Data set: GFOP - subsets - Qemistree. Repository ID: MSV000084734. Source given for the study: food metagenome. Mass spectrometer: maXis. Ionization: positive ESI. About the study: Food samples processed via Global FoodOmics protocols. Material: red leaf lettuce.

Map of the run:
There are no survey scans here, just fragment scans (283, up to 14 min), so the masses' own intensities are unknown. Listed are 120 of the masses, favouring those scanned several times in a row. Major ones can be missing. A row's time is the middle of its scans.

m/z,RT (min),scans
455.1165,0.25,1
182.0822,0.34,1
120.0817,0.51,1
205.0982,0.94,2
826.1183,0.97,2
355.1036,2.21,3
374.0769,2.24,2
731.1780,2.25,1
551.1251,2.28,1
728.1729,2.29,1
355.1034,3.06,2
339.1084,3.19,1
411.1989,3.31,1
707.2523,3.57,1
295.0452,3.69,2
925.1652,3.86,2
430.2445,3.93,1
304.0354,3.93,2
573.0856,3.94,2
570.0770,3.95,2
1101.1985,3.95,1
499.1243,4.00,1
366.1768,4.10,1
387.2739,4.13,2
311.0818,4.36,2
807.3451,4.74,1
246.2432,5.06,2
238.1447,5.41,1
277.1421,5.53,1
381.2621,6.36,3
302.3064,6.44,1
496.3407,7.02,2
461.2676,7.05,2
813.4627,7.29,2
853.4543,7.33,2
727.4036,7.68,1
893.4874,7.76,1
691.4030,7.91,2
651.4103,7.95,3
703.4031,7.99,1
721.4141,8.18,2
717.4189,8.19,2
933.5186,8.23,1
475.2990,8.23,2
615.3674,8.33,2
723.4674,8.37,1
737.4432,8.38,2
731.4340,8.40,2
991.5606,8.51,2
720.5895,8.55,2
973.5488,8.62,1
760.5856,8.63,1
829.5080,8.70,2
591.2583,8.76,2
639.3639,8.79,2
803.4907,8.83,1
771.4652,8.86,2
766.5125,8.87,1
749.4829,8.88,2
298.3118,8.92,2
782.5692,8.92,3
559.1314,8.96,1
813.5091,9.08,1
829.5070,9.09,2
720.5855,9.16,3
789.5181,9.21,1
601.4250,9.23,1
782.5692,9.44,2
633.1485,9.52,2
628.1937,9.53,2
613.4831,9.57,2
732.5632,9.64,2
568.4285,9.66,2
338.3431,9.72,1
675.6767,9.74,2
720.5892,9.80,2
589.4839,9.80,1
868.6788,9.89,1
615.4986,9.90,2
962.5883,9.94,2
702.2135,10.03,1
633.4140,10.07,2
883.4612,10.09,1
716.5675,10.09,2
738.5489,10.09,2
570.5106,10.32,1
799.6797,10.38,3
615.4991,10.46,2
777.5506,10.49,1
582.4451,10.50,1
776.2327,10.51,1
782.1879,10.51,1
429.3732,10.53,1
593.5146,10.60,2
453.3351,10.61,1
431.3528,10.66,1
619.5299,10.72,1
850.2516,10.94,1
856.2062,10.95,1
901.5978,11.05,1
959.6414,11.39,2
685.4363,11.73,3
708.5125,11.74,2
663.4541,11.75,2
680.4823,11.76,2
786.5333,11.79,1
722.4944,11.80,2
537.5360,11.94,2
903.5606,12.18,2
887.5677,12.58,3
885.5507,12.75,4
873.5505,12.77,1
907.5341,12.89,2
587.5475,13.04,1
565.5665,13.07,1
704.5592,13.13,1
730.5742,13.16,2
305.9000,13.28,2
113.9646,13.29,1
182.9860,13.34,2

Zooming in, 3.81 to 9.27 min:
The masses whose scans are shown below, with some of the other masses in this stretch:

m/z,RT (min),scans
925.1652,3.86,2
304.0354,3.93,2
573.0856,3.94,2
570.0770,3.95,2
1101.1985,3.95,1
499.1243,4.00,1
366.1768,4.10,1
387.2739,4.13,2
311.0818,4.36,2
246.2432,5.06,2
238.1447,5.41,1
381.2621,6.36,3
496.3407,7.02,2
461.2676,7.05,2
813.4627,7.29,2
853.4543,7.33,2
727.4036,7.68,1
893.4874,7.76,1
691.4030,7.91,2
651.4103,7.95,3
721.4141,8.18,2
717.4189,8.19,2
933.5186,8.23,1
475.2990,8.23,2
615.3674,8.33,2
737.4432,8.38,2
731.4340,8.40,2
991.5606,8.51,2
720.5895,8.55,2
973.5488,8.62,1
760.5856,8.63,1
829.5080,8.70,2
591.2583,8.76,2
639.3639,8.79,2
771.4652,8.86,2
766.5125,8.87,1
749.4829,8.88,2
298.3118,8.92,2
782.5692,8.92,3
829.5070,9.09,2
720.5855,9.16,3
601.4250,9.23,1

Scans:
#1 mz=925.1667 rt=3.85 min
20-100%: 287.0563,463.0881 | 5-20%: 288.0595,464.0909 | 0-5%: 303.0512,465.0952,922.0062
Composition C42H37O24+; not identified further. Likely class: Flavonoids.

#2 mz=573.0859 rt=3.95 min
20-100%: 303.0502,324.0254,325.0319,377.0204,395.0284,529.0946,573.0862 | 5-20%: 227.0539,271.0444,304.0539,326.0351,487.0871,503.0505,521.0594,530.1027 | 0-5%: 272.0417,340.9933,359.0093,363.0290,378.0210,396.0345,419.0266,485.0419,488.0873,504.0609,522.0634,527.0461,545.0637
Fragment formulas: 395.0284 C16H11O12+, 325.0319 C15H10NaO7+, 271.0444 C9H12NaO8+. Likely Quercetin 3-O-malonylglucoside, O=C(O)CC(=O)OCC1OC(Oc2c(-c3ccc(O)c(O)c3)oc3cc(O)cc(O)c3c2=O)C(O)C(O)C1O or a close isomer (C24H22O15, [M+Na]+). Likely class: Flavonoids.

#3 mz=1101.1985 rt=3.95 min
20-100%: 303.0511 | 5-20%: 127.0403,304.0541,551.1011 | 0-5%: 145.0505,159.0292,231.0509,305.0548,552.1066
Elutes with scan 2, and the two masses fit one molecule, C24H22O15, as [M+Na]+ there and [2M+H]+ here. So this ion is probably C48H45O30+.

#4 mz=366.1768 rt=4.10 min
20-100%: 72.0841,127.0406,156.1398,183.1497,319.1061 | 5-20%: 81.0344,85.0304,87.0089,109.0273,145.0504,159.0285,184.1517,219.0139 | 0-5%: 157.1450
Best ion formula, uncertain: C15H28NO9+. This ion alone may not settle the call. Much of the strong signal is not assigned to this ion.

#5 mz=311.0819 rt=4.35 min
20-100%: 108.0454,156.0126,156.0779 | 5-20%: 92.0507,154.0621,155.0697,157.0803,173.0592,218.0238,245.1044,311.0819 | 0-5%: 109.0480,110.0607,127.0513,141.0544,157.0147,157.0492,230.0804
Fragments: 245.1044 C12H13N4O2+, 156.0779 C6H10N3O2+, 156.0126 C6H6NO2S+, 154.0621 C6H8N3O2+, 108.0454 C6H6NO+, 92.0507 C6H6N+. [M+H]+ of C12H14N4O4S, probably Sulfadimethoxine, COc1cc(NS(=O)(=O)c2ccc(N)cc2)nc(OC)n1. Likely class: Benzene and substituted derivatives.
Possible structures for C12H14N4O4S [M+H]+ (probability): Sulfadimethoxine, COc1cc(NS(=O)(=O)c2ccc(N)cc2)nc(OC)n1, p=0.79 | sulphamoprine, COc1cc(OC)nc(NS(=O)(=O)c2ccc(N)cc2)n1, p=0.09 | Sulfadoxine, COc1ncnc(NS(=O)(=O)c2ccc(N)cc2)c1OC, p=0.05 | none of these, p=0.07

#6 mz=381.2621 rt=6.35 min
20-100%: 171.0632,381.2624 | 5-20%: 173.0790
Assigned product ions: 173.0790 C6H14NaO4+, 171.0632 C6H12NaO4+. Best ion formula, uncertain: C20H38NaO5+.

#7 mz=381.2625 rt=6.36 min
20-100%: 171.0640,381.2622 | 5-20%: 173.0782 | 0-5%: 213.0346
Best ion formula, uncertain: C20H38NaO5+.

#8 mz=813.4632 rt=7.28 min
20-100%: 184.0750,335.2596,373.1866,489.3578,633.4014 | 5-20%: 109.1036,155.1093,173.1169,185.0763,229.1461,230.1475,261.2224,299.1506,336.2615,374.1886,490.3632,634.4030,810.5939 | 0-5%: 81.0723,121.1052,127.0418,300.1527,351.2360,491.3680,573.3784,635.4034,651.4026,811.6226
Neutral losses: C6H12O6 to 633.4014, C12H20O10 to 489.3578.

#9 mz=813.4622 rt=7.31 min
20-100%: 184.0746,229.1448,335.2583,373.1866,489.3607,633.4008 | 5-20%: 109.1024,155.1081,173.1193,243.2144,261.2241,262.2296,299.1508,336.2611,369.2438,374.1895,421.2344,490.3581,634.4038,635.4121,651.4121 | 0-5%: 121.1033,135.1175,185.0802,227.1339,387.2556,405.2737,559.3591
Neutral losses: C6H12O6 to 633.4008, C12H20O10 to 489.3607. Small ions: 173.1193 C9H17O3+, 155.1081 C9H15O2+, 109.1024 C8H13+.

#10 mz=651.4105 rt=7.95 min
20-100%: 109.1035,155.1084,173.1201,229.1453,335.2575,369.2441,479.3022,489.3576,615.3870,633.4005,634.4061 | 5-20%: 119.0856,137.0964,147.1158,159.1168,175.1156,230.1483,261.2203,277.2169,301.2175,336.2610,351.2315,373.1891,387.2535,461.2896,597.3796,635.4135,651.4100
Ranked ion formulas (unconfirmed): C34H60NaO10+, score 0.66. The first would be C34H60O10 as [M+Na]+. Neutral losses: H2O to 633.4005, 3 H2O to 597.3796, C6H10O5 to 489.3576. Small ions: 155.1084 C9H15O2+.

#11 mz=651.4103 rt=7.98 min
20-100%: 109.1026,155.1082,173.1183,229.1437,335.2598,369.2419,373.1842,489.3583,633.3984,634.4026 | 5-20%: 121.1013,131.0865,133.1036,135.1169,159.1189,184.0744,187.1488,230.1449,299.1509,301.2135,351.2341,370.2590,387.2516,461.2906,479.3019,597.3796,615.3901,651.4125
Best ion formula, uncertain: C36H59O10+.

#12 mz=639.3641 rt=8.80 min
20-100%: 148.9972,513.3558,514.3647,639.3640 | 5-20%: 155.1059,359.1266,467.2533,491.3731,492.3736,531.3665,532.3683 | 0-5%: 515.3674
Best ion formula, uncertain: C32H57NaO9P+.

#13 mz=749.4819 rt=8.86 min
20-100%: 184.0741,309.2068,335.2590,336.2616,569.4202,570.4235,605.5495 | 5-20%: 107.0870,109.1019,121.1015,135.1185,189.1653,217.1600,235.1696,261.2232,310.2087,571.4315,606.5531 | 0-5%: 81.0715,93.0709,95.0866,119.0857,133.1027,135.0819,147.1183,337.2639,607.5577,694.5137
Neutral losses: C6H12O6 to 569.4202. Small ions: 135.1185 C10H15+, 121.1015 C9H13+, 109.1019 C8H13+, 107.0870 C8H11+.

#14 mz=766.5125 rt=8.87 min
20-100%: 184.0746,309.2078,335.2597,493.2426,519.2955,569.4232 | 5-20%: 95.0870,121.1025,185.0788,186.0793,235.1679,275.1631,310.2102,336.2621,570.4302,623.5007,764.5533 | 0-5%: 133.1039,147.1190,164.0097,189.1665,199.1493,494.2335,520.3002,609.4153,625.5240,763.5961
Small ions: 121.1025 C9H13+, 95.0870 C7H11+.

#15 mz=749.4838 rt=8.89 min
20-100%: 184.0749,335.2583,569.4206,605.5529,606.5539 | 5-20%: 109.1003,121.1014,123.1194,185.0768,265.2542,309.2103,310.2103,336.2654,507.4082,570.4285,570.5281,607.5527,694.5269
Neutral losses: C6H12O6 to 569.4206. Small ions: 121.1014 C9H13+.

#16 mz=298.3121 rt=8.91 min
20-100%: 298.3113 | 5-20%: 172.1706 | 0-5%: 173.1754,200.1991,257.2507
Composition C19H40NO+; not identified further.
Possible structures for C19H39NO [M+H]+ (probability): N-nonyldecanamide, CCCCCCCCCNC(=O)CCCCCCCCC, p=0.11 | 8-methyl-N-(7-methyloctyl)nonanamide, CC(C)CCCCCCNC(=O)CCCCCCC(C)C, p=0.08 | N-(7-methyloctyl)decanamide, CCCCCCCCCC(=O)NCCCCCCC(C)C, p=0.07 | none of these, p=0.74

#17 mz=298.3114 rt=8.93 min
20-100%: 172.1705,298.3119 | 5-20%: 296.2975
Composition C19H40NO+; not identified further. A better scan would help confirm this.
Possible structures for C19H39NO [M+H]+ (probability): N-nonyldecanamide, CCCCCCCCCNC(=O)CCCCCCCCC, p=0.10 | 8-methyl-N-(7-methyloctyl)nonanamide, CC(C)CCCCCCNC(=O)CCCCCCC(C)C, p=0.07 | N-(7-methyloctyl)decanamide, CCCCCCCCCC(=O)NCCCCCCC(C)C, p=0.06 | none of these, p=0.77

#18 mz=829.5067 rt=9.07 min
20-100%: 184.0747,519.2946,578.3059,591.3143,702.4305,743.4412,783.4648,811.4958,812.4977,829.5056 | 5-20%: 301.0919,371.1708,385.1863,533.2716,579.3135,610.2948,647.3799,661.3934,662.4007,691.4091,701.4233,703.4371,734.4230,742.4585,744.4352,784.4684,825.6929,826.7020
Neutral losses: H2O to 811.4958, C2H6O to 783.4648.

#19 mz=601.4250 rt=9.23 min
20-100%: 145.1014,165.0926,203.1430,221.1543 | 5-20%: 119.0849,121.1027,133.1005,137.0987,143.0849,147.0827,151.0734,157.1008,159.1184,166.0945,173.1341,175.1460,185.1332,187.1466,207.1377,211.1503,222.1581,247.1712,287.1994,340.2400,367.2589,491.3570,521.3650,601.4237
Composition C40H57O4+; not identified further. Likely class: Prenol lipids.

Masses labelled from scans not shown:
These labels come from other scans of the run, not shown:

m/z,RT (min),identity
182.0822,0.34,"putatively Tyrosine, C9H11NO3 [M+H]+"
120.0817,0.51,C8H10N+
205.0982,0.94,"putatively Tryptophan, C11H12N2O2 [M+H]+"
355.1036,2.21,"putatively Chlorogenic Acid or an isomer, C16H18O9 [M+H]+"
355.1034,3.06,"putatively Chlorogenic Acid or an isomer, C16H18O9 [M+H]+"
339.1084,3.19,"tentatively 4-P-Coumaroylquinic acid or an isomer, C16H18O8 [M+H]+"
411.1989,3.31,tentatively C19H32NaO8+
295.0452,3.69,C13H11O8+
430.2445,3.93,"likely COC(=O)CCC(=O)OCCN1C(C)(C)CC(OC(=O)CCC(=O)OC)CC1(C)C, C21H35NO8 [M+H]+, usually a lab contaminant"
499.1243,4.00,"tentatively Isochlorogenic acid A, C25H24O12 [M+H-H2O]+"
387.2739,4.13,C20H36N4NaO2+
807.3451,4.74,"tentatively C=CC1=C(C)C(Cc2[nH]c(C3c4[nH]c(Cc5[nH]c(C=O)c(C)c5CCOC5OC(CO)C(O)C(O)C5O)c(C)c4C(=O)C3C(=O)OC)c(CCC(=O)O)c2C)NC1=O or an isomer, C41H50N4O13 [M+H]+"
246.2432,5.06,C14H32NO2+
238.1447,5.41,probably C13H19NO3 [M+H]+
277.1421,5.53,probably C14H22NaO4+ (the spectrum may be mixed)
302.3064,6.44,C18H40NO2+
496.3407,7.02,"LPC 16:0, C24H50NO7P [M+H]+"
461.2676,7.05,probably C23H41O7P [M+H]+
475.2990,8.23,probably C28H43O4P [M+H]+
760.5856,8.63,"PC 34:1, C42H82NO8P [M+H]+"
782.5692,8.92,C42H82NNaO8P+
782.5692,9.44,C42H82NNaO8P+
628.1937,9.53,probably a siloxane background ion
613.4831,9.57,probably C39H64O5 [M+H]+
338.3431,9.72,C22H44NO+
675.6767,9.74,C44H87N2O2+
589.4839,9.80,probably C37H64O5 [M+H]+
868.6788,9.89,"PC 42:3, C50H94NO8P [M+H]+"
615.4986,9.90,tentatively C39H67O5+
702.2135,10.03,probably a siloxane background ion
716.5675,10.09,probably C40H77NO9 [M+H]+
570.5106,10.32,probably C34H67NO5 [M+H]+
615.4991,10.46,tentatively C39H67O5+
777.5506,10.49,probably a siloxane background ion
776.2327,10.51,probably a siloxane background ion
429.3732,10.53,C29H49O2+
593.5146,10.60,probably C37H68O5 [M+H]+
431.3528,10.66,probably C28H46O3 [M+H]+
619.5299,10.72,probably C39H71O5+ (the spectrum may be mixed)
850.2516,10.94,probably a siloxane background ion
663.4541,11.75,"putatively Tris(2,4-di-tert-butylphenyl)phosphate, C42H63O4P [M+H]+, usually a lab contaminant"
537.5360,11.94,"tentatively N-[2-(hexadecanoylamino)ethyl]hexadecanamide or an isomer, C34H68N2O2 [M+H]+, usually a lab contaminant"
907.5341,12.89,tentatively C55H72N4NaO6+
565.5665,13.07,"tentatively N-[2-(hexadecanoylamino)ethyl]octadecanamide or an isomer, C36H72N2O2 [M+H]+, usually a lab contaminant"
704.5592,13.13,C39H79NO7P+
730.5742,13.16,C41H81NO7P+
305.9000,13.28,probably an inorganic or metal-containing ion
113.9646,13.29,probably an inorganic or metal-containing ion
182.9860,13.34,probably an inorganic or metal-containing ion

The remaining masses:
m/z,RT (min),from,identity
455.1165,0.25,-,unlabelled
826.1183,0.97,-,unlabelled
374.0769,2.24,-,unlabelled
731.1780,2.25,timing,probably [2M+Na]+ of the molecule that gives 355.1036 (putatively Chlorogenic Acid or an isomer)
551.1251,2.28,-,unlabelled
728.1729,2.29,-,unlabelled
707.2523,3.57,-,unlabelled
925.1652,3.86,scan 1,C42H37O24+
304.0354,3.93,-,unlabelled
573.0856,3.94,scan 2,"likely Quercetin 3-O-malonylglucoside or an isomer, C24H22O15 [M+Na]+"
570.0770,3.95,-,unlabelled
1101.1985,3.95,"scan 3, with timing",probably [2M+H]+ of the molecule that gives 573.0856 (likely Quercetin 3-O-malonylglucoside or an isomer)
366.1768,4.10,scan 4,tentatively C15H28NO9+ (the spectrum may be mixed)
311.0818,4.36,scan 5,"likely Sulfadimethoxine, C12H14N4O4S [M+H]+, often an added standard"
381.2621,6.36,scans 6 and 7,tentatively C20H38NaO5+
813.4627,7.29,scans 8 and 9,unlabelled
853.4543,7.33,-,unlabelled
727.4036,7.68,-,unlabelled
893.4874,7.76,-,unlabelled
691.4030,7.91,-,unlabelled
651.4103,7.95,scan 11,tentatively C36H59O10+
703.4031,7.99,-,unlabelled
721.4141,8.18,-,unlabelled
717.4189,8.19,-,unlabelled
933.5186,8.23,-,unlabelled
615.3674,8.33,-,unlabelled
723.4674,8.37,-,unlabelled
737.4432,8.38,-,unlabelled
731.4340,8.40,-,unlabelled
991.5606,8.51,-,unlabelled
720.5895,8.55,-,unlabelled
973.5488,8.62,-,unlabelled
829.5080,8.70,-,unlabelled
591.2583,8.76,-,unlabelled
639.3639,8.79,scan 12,tentatively C32H57NaO9P+
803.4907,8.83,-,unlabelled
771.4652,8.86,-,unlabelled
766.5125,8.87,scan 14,unlabelled
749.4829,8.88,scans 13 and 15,unlabelled
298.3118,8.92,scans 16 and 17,C19H40NO+
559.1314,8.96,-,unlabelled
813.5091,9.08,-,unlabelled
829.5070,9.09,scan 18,unlabelled
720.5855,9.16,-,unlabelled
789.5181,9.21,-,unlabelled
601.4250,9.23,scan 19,C40H57O4+
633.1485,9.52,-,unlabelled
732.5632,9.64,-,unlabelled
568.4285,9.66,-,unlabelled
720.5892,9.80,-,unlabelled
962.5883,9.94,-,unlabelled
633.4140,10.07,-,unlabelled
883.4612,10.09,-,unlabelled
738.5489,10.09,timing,probably [M+Na]+ of the molecule that gives 716.5675 (C40H77NO9)
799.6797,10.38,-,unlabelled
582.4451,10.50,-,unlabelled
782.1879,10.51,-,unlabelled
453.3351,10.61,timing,probably [M+Na]+ of the molecule that gives 431.3528 (C28H46O3)
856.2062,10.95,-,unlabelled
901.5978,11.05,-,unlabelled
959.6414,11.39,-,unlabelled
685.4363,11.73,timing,"probably [M+Na]+ of the molecule that gives 663.4541 (putatively Tris(2,4-di-tert-butylphenyl)phosphate), usually a lab contaminant"
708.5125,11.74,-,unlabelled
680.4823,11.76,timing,"probably [M+NH4]+ of the molecule that gives 663.4541 (putatively Tris(2,4-di-tert-butylphenyl)phosphate), usually a lab contaminant"
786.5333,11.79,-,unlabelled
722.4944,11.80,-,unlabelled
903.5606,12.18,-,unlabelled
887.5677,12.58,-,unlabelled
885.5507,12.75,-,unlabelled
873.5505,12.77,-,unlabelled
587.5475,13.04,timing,"probably [M+Na]+ of the molecule that gives 565.5665 (tentatively N-[2-(hexadecanoylamino)ethyl]octadecanamide or an isomer), usually a lab contaminant"

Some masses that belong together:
- At 2.21 min, 2 masses probably come from one molecule, putatively Chlorogenic Acid or an isomer (C16H18O9): 355.1036 [M+H]+ and 731.1780 [2M+Na]+.
- At 3.94 min, 2 masses probably come from one molecule, likely Quercetin 3-O-malonylglucoside or an isomer (C24H22O15): 573.0856 [M+Na]+ and 1101.1985 [2M+H]+.
- At 10.09 min, 2 masses probably come from one molecule, C40H77NO9: 716.5675 [M+H]+ and 738.5489 [M+Na]+.
- At 10.66 min, 2 masses probably come from one molecule, C28H46O3: 431.3528 [M+H]+ and 453.3351 [M+Na]+.
- At 11.75 min, 3 masses probably come from one molecule, putatively Tris(2,4-di-tert-butylphenyl)phosphate (C42H63O4P), usually a lab contaminant: 663.4541 [M+H]+, 685.4363 [M+Na]+ and 680.4823 [M+NH4]+.
- At 13.07 min, 2 masses probably come from one molecule, tentatively N-[2-(hexadecanoylamino)ethyl]octadecanamide or an isomer (C36H72N2O2), usually a lab contaminant: 565.5665 [M+H]+ and 587.5475 [M+Na]+.